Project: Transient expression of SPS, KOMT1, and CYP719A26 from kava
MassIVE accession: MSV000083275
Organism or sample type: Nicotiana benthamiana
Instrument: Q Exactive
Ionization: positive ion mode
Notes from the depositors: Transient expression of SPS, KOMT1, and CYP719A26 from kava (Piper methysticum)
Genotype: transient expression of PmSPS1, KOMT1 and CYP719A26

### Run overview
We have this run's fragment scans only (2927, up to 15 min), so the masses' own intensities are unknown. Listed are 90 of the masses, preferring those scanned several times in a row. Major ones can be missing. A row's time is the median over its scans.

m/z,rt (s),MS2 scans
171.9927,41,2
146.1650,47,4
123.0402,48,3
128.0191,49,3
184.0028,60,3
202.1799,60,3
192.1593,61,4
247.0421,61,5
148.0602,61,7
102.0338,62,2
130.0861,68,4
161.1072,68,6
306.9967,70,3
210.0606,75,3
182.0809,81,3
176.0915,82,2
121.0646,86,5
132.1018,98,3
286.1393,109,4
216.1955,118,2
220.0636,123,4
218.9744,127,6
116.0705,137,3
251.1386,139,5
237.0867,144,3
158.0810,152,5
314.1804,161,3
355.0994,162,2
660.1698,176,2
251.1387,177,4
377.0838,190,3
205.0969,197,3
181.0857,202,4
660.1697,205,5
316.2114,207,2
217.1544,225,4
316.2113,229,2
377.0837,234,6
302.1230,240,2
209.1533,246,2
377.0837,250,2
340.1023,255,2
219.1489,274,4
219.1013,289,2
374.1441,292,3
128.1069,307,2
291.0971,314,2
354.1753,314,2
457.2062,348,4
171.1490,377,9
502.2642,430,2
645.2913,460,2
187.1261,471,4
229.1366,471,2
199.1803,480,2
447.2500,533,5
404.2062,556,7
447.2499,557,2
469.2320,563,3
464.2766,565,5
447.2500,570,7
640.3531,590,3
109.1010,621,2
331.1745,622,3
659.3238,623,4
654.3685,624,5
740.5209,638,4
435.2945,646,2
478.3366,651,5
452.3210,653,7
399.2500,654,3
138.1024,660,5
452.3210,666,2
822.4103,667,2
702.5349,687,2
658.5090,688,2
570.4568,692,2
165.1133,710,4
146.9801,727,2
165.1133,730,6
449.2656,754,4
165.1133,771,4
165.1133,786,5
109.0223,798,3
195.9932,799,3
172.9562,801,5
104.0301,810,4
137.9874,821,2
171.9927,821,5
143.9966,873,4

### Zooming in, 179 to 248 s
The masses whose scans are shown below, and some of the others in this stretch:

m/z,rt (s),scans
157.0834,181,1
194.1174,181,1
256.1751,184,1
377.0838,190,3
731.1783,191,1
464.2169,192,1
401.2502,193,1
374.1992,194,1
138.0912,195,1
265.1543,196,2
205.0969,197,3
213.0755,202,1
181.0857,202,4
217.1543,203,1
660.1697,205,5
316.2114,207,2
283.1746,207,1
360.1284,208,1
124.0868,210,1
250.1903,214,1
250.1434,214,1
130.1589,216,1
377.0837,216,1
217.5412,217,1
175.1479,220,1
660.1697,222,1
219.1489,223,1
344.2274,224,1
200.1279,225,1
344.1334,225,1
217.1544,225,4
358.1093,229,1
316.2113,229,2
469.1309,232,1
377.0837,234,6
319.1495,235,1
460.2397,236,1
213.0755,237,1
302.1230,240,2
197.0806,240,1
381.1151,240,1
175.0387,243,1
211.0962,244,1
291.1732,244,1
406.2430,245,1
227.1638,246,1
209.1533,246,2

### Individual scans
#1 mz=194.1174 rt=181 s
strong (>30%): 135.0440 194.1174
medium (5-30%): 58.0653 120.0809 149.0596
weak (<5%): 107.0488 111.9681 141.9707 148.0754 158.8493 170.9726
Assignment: [M]+ of C11H16NO2; a weak lead is (4-carboxyphenyl)methyl-trimethylazanium, C[N+](C)(C)Cc1ccc(C(=O)O)cc1 or something close to it. Confidence 0.51.
Peak formulas, by exact mass:
  194.1174 = precursor
  149.0596 = C9H9O2+
  135.0440 = C8H7O2+
  120.0809 = C8H10N+
  107.0488 = C7H7O+
  58.0653 = C3H8N+
Possible structures for C11H16NO2 [M]+ (probability):
  (4-carboxyphenyl)methyl-trimethylazanium, C[N+](C)(C)Cc1ccc(C(=O)O)cc1 (0.33)
  (3-carboxyphenyl)methyl-trimethylazanium, C[N+](C)(C)Cc1cccc(C(=O)O)c1 (0.06)
  something else (0.61)

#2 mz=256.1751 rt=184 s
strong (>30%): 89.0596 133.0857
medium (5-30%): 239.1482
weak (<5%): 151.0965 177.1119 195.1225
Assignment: C10H22O6, seen as [M+NH4]+; assigned to pentaethylene glycol, OCCOCCOCCOCCOCCO. Confidence 0.91.
Peak formulas, by exact mass:
  239.1482 = C10H23O6+
  177.1119 = C8H17O4+ from *CCOCCOCCOCCO
  151.0965 = C6H15O4+ from *OCCOCCOCCO
  133.0857 = C6H13O3+ from *CCOCCOCCO
  89.0596 = C4H9O2+ from *CCOCCO
Possible structures for C10H22O6 [M+NH4]+ (probability):
  pentaethylene glycol, OCCOCCOCCOCCOCCO (0.91)
  something else (0.09)

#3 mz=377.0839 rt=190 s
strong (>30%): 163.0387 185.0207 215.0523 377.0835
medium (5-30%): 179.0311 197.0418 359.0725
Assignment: C16H18O9, seen as [M+Na]+. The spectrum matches Chlorogenic Acid, C(=CC(=O)OC1CC(O)(C(=O)O)CC(O)C1O)c1ccc(O)c(O)c1 (MSI level 2). Compound class: Organic oxygen compounds > Organooxygen compounds.
Peak formulas, by exact mass:
  377.0835 = precursor
  359.0725 = C16H16NaO8+
  215.0523 = C7H12NaO6+
  197.0418 = C7H10NaO5+
  185.0207 = C9H6NaO3+
  179.0311 = C7H8NaO4+
  163.0387 = C9H7O3+ caffeoyl acylium

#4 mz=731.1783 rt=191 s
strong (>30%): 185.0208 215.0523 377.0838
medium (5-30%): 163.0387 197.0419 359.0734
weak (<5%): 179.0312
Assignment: Appears at about the same time as scan 3, and together they fit one molecule, C16H18O9, as [M+Na]+ there and [2M+Na]+ here. That would make the ion C32H36NaO18+.
Peak formulas, by exact mass:
  377.0838 = C16H18NaO9+
  359.0734 = C16H16NaO8+
  215.0523 = C7H12NaO6+
  197.0419 = C7H10NaO5+
  185.0208 = C9H6NaO3+
  179.0312 = C7H8NaO4+
  163.0387 = C9H7O3+

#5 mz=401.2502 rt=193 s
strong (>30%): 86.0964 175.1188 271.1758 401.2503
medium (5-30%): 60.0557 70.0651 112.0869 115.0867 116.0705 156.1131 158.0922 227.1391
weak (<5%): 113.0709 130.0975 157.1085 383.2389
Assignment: Best ion formula, uncertain: C17H33N6O5+. Confidence 0.57.
Peak formulas, by exact mass:
  401.2503 = precursor
  271.1758 = C12H23N4O3+
  227.1391 = C11H19N2O3+
  175.1188 = C6H15N4O2+
  158.0922 = C6H12N3O2+
  156.1131 = C7H14N3O+
  116.0705 = C5H10NO2+
  115.0867 = C5H11N2O+
  112.0869 = C5H10N3+
  86.0964 = C5H12N+
  70.0651 = C4H8N+

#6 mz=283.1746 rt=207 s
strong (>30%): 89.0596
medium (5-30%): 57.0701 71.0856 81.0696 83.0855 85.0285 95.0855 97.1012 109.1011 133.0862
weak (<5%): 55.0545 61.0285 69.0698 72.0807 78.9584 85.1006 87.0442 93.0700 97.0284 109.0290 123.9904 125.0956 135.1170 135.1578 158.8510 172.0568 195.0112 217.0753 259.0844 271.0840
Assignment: Ion C12H27O7+, likely [M+H]+ of C12H26O7; structure open. Confidence 1.00.
Peak formulas, by exact mass:
  135.1170 = C10H15+
  133.0862 = C6H13O3+
  125.0956 = C8H13O+
  109.1011 = C8H13+
  97.1012 = C7H13+
  97.0284 = C5H5O2+
  95.0855 = C7H11+
  89.0596 = C4H9O2+
  85.0285 = C4H5O2+
  83.0855 = C6H11+
  81.0696 = C6H9+
  71.0856 = C5H11+
  69.0698 = C5H9+
  57.0701 = C4H9+

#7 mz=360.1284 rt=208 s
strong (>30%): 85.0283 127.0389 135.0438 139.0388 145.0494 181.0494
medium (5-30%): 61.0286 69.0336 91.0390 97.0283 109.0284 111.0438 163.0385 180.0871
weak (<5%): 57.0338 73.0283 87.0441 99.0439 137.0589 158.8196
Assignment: Ion C15H22NO9+, likely [M+NH4]+ of C15H18O9; structure open. Confidence 0.96.
Peak formulas, by exact mass:
  181.0494 = C9H9O4+
  180.0871 = C6H14NO5+
  163.0385 = C9H7O3+
  145.0494 = C6H9O4+
  139.0388 = C7H7O3+
  135.0438 = C8H7O2+
  127.0389 = C6H7O3+
  111.0438 = C6H7O2+
  109.0284 = C6H5O2+
  97.0283 = C5H5O2+
  91.0390 = C3H7O3+
  85.0283 = C4H5O2+
  69.0336 = C4H5O+
  61.0286 = C2H5O2+

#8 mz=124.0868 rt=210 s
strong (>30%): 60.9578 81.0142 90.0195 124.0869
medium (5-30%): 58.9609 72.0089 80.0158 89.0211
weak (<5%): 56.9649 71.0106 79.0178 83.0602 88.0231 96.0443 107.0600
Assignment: Best ion formula, uncertain: C6H10N3+. Some main peaks are unassigned, so the spectrum may be mixed.

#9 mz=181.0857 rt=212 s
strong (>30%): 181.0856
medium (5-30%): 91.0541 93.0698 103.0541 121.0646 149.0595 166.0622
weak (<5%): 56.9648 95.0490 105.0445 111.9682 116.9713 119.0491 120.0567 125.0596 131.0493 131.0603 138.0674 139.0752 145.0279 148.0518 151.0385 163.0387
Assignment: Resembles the [M+H-H2O]+ spectrum of IsoFerulic acid (COc1ccc(C=CC(=O)O)cc1O, m/z 177.0546); the precursor differs by +H4. Ion formula C10H13O3+. Treat the relationship as a lead only.
Peak formulas, by exact mass:
  181.0856 = precursor
  166.0622 = C9H10O3+•
  149.0595 = C9H9O2+
  139.0752 = C8H11O2+
  131.0493 = C9H7O+
  121.0646 = C8H9O+
  119.0491 = C8H7O+
  103.0541 = C8H7+
  93.0698 = C7H9+
  91.0541 = C7H7+

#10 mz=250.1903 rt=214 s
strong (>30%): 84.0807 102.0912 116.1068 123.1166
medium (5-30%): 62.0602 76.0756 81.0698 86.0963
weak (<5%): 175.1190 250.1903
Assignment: Fragments with one fitting formula: 123.1166 C9H15+, 116.1068 C6H14NO+, 102.0912 C5H12NO+, 86.0963 C5H12N+, 84.0807 C5H10N+, 81.0698 C6H9+, 76.0756 C3H10NO+, 62.0602 C2H8NO+. Possible markers: 84.0807 (lysine or pipecolate immonium). Candidate ion formulas, none certain: C14H24N3O+, score 0.28.

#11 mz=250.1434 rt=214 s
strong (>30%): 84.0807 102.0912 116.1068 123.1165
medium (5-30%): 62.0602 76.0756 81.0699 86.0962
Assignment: The ion is C14H20NO3+. Confidence 0.99.
Peak formulas, by exact mass:
  123.1165 = C9H15+
  116.1068 = C6H14NO+
  102.0912 = C5H12NO+
  86.0962 = C5H12N+
  84.0807 = C5H10N+
  81.0699 = C6H9+
  76.0756 = C3H10NO+
  62.0602 = C2H8NO+

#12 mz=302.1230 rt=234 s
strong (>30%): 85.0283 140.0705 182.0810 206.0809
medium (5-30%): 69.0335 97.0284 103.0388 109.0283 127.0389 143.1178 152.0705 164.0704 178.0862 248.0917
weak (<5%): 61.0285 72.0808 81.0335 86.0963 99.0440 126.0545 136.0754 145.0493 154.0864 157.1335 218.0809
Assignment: The ion is C13H20NO7+. Confidence 0.99.
Peak formulas, by exact mass:
  248.0917 = C13H14NO4+
  206.0809 = C11H12NO3+
  182.0810 = C9H12NO3+
  178.0862 = C10H12NO2+
  164.0704 = C9H10NO2+
  152.0705 = C8H10NO2+
  140.0705 = C7H10NO2+
  127.0389 = C6H7O3+
  109.0283 = C6H5O2+
  103.0388 = C4H7O3+
  97.0284 = C5H5O2+
  85.0283 = C4H5O2+
  72.0808 = C4H10N+
  69.0335 = C4H5O+

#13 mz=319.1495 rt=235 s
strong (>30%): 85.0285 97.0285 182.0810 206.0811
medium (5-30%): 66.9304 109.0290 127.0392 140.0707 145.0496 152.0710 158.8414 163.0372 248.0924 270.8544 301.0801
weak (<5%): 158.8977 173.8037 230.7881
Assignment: Ion C13H23N2O7+, likely [M+NH4]+ of C13H19NO7; structure open. Confidence 0.90.
Peak formulas, by exact mass:
  206.0811 = C11H12NO3+
  182.0810 = C9H12NO3+
  152.0710 = C8H10NO2+
  145.0496 = C6H9O4+
  140.0707 = C7H10NO2+
  127.0392 = C6H7O3+
  109.0290 = C6H5O2+
  97.0285 = C5H5O2+
  85.0285 = C4H5O2+
Possible structures for C13H19NO7 [M+NH4]+ (probability):
  CCC1=C(C)C(=O)N(C2OC(CO)C(O)C(O)C2O)C1=O (0.41)
  something else (0.59)

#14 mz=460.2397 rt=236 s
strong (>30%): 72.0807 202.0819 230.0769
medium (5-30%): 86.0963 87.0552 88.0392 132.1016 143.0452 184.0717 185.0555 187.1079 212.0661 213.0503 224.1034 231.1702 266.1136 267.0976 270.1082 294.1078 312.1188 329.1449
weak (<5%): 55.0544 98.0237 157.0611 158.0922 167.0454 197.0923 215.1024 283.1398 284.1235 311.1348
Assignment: Ion C19H34N5O8+, likely [M+H]+ of C19H33N5O8; structure open. Confidence 1.00.
Peak formulas, by exact mass:
  329.1449 = C13H21N4O6+
  312.1188 = C13H18N3O6+
  311.1348 = C13H19N4O5+
  284.1235 = C12H18N3O5+
  270.1082 = C11H16N3O5+
  267.0976 = C12H15N2O5+
  266.1136 = C12H16N3O4+
  231.1702 = C11H23N2O3+
  230.0769 = C8H12N3O5+
  224.1034 = C10H14N3O3+
  213.0503 = C8H9N2O5+
  212.0661 = C8H10N3O4+
  202.0819 = C7H12N3O4+
  187.1079 = C8H15N2O3+
  185.0555 = C7H9N2O4+
  184.0717 = C7H10N3O3+
  143.0452 = C5H7N2O3+
  132.1016 = C6H14NO2+
  88.0392 = C3H6NO2+
  87.0552 = C3H7N2O+
  86.0963 = C5H12N+
  72.0807 = C4H10N+
Possible structures for C19H33N5O8 [M+H]+ (probability):
  CC(C)CC(NC(=O)C(NC(=O)C(CC(=O)O)NC(=O)C(N)CC(N)=O)C(C)C)C(=O)O (in silico) (0.09)
  CCC(C)C(NC(=O)C(NC(=O)C(CC(=O)O)NC(=O)C(N)CC(N)=O)C(C)C)C(=O)O (in silico) (0.03)
  something else (0.88)

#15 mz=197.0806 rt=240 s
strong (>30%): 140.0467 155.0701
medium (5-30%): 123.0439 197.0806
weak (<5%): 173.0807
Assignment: The ion is C10H13O4+. Confidence 1.00.
Peak formulas, by exact mass:
  197.0806 = precursor
  155.0701 = C8H11O3+
  140.0467 = C7H8O3+•
  123.0439 = C7H7O2+

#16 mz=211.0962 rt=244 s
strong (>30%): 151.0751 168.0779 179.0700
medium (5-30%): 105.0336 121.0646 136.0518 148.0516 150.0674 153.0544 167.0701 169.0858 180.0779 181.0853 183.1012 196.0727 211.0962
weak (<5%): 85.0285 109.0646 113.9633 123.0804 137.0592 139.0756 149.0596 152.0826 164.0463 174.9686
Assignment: The ion is C11H15O4+. Confidence 1.00.
Peak formulas, by exact mass:
  211.0962 = precursor
  196.0727 = C10H12O4+•
  183.1012 = C10H15O3+
  181.0853 = C10H13O3+
  180.0779 = C10H12O3+•
  179.0700 = C10H11O3+
  169.0858 = C9H13O3+
  168.0779 = C9H12O3+•
  167.0701 = C9H11O3+
  153.0544 = C8H9O3+
  151.0751 = C9H11O2+
  136.0518 = C8H8O2+•
  121.0646 = C8H9O+
  105.0336 = C7H5O+

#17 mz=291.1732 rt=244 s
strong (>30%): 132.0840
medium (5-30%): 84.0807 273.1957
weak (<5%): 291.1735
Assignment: Ion C13H27N2O3S+, likely [M+H]+ of C13H26N2O3S; structure open. Confidence 0.99. Class: Carboxylic acids and derivatives.
Peak formulas, by exact mass:
  291.1735 = precursor
  132.0840 = C6H14NS+
  84.0807 = C5H10N+

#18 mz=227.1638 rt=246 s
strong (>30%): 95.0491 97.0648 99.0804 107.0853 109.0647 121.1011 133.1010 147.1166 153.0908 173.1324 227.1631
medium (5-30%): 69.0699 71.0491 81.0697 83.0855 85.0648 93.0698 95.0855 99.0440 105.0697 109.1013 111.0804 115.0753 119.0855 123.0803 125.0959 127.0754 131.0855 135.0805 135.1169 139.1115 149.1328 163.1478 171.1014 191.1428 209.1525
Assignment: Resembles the [M+H]+ spectrum of Walleminone (C=C1CC(O)C(O)C(C)C(=O)CC2C1CC2(C)C, m/z 253.1798); the precursor differs by -C2H2. That gives C13H22O3 ([M+H]+). The link is tentative.
Peak formulas, by exact mass:
  227.1631 = precursor
  209.1525 = C13H21O2+
  191.1428 = C13H19O+
  171.1014 = C9H15O3+
  163.1478 = C12H19+
  153.0908 = C9H13O2+
  149.1328 = C11H17+
  147.1166 = C11H15+
  135.1169 = C10H15+
  133.1010 = C10H13+
  127.0754 = C7H11O2+
  125.0959 = C8H13O+
  123.0803 = C8H11O+
  121.1011 = C9H13+
  119.0855 = C9H11+
  111.0804 = C7H11O+
  109.1013 = C8H13+
  109.0647 = C7H9O+
  107.0853 = C8H11+
  105.0697 = C8H9+
  99.0804 = C6H11O+
  99.0440 = C5H7O2+
  97.0648 = C6H9O+
  95.0855 = C7H11+
  95.0491 = C6H7O+
  93.0698 = C7H9+
  85.0648 = C5H9O+
  83.0855 = C6H11+
  81.0697 = C6H9+
  71.0491 = C4H7O+
  69.0699 = C5H9+

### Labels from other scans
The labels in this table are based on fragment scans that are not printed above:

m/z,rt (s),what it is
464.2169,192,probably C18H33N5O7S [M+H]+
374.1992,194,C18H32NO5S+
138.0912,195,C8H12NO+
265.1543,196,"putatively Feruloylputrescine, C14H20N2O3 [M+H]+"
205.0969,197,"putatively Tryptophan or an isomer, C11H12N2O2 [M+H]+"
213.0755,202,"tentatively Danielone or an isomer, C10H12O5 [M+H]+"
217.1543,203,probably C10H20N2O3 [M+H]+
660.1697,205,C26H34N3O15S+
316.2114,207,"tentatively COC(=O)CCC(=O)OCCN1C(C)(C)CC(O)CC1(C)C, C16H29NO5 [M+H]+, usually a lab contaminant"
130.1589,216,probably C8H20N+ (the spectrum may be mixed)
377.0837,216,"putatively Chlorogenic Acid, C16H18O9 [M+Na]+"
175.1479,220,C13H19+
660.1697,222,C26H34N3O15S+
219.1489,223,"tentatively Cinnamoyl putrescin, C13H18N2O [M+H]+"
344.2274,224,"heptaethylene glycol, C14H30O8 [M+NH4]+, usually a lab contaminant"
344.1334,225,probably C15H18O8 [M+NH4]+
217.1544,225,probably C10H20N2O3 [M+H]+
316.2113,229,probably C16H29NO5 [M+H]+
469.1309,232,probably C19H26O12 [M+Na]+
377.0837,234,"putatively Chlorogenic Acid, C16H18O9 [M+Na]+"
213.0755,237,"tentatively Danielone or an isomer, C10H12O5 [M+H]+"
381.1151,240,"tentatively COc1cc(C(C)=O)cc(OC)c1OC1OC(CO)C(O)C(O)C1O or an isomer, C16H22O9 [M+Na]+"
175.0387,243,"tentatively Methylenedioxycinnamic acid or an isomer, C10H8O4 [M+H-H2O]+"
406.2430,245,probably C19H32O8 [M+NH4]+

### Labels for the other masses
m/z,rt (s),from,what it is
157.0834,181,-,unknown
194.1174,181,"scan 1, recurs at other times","tentatively (4-carboxyphenyl)methyl-trimethylazanium or an isomer, C11H16NO2 [M]+, usually a lab contaminant (perhaps background, or a peak's tail)"
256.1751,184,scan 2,"pentaethylene glycol, C10H22O6 [M+NH4]+, usually a lab contaminant"
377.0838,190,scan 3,"putatively Chlorogenic Acid, C16H18O9 [M+Na]+"
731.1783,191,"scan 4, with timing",probably [2M+Na]+ of the molecule that gives 377.0838 (putatively Chlorogenic Acid)
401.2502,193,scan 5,tentatively C17H33N6O5+
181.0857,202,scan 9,C10H13O3+
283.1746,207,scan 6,probably C12H26O7 [M+H]+
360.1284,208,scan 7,probably C15H18O9 [M+NH4]+
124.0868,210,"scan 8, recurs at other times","tentatively C6H10N3+ (the spectrum may be mixed) (perhaps background, or a peak's tail)"
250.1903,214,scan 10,unknown
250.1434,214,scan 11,C14H20NO3+
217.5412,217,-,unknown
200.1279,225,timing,probably [M+H-NH3]+ of the molecule that gives 217.1544 (C10H20N2O3)
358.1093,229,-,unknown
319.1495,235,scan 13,probably C13H19NO7 [M+NH4]+
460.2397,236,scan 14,probably C19H33N5O8 [M+H]+
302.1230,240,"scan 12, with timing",probably [M+H]+ of the molecule that gives 319.1495 (C13H19NO7)
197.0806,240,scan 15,C10H13O4+
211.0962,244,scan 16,C11H15O4+
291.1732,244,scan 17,probably C13H26N2O3S [M+H]+
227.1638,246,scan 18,probably C13H22O3 [M+H]+
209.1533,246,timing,probably [M+H-H2O]+ of the molecule that gives 227.1638 (C13H22O3)

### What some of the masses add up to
- At 190 s, 2 masses probably come from one molecule, putatively Chlorogenic Acid (C16H18O9): 377.0838 [M+Na]+ and 731.1783 [2M+Na]+.
- At 225 s, 2 masses probably come from one molecule, C10H20N2O3: 217.1544 [M+H]+ and 200.1279 [M+H-NH3]+.
- At 235 s, 2 masses probably come from one molecule, C13H19NO7: 319.1495 [M+NH4]+ and 302.1230 [M+H]+.
- At 246 s, 2 masses probably come from one molecule, C13H22O3: 227.1638 [M+H]+ and 209.1533 [M+H-H2O]+.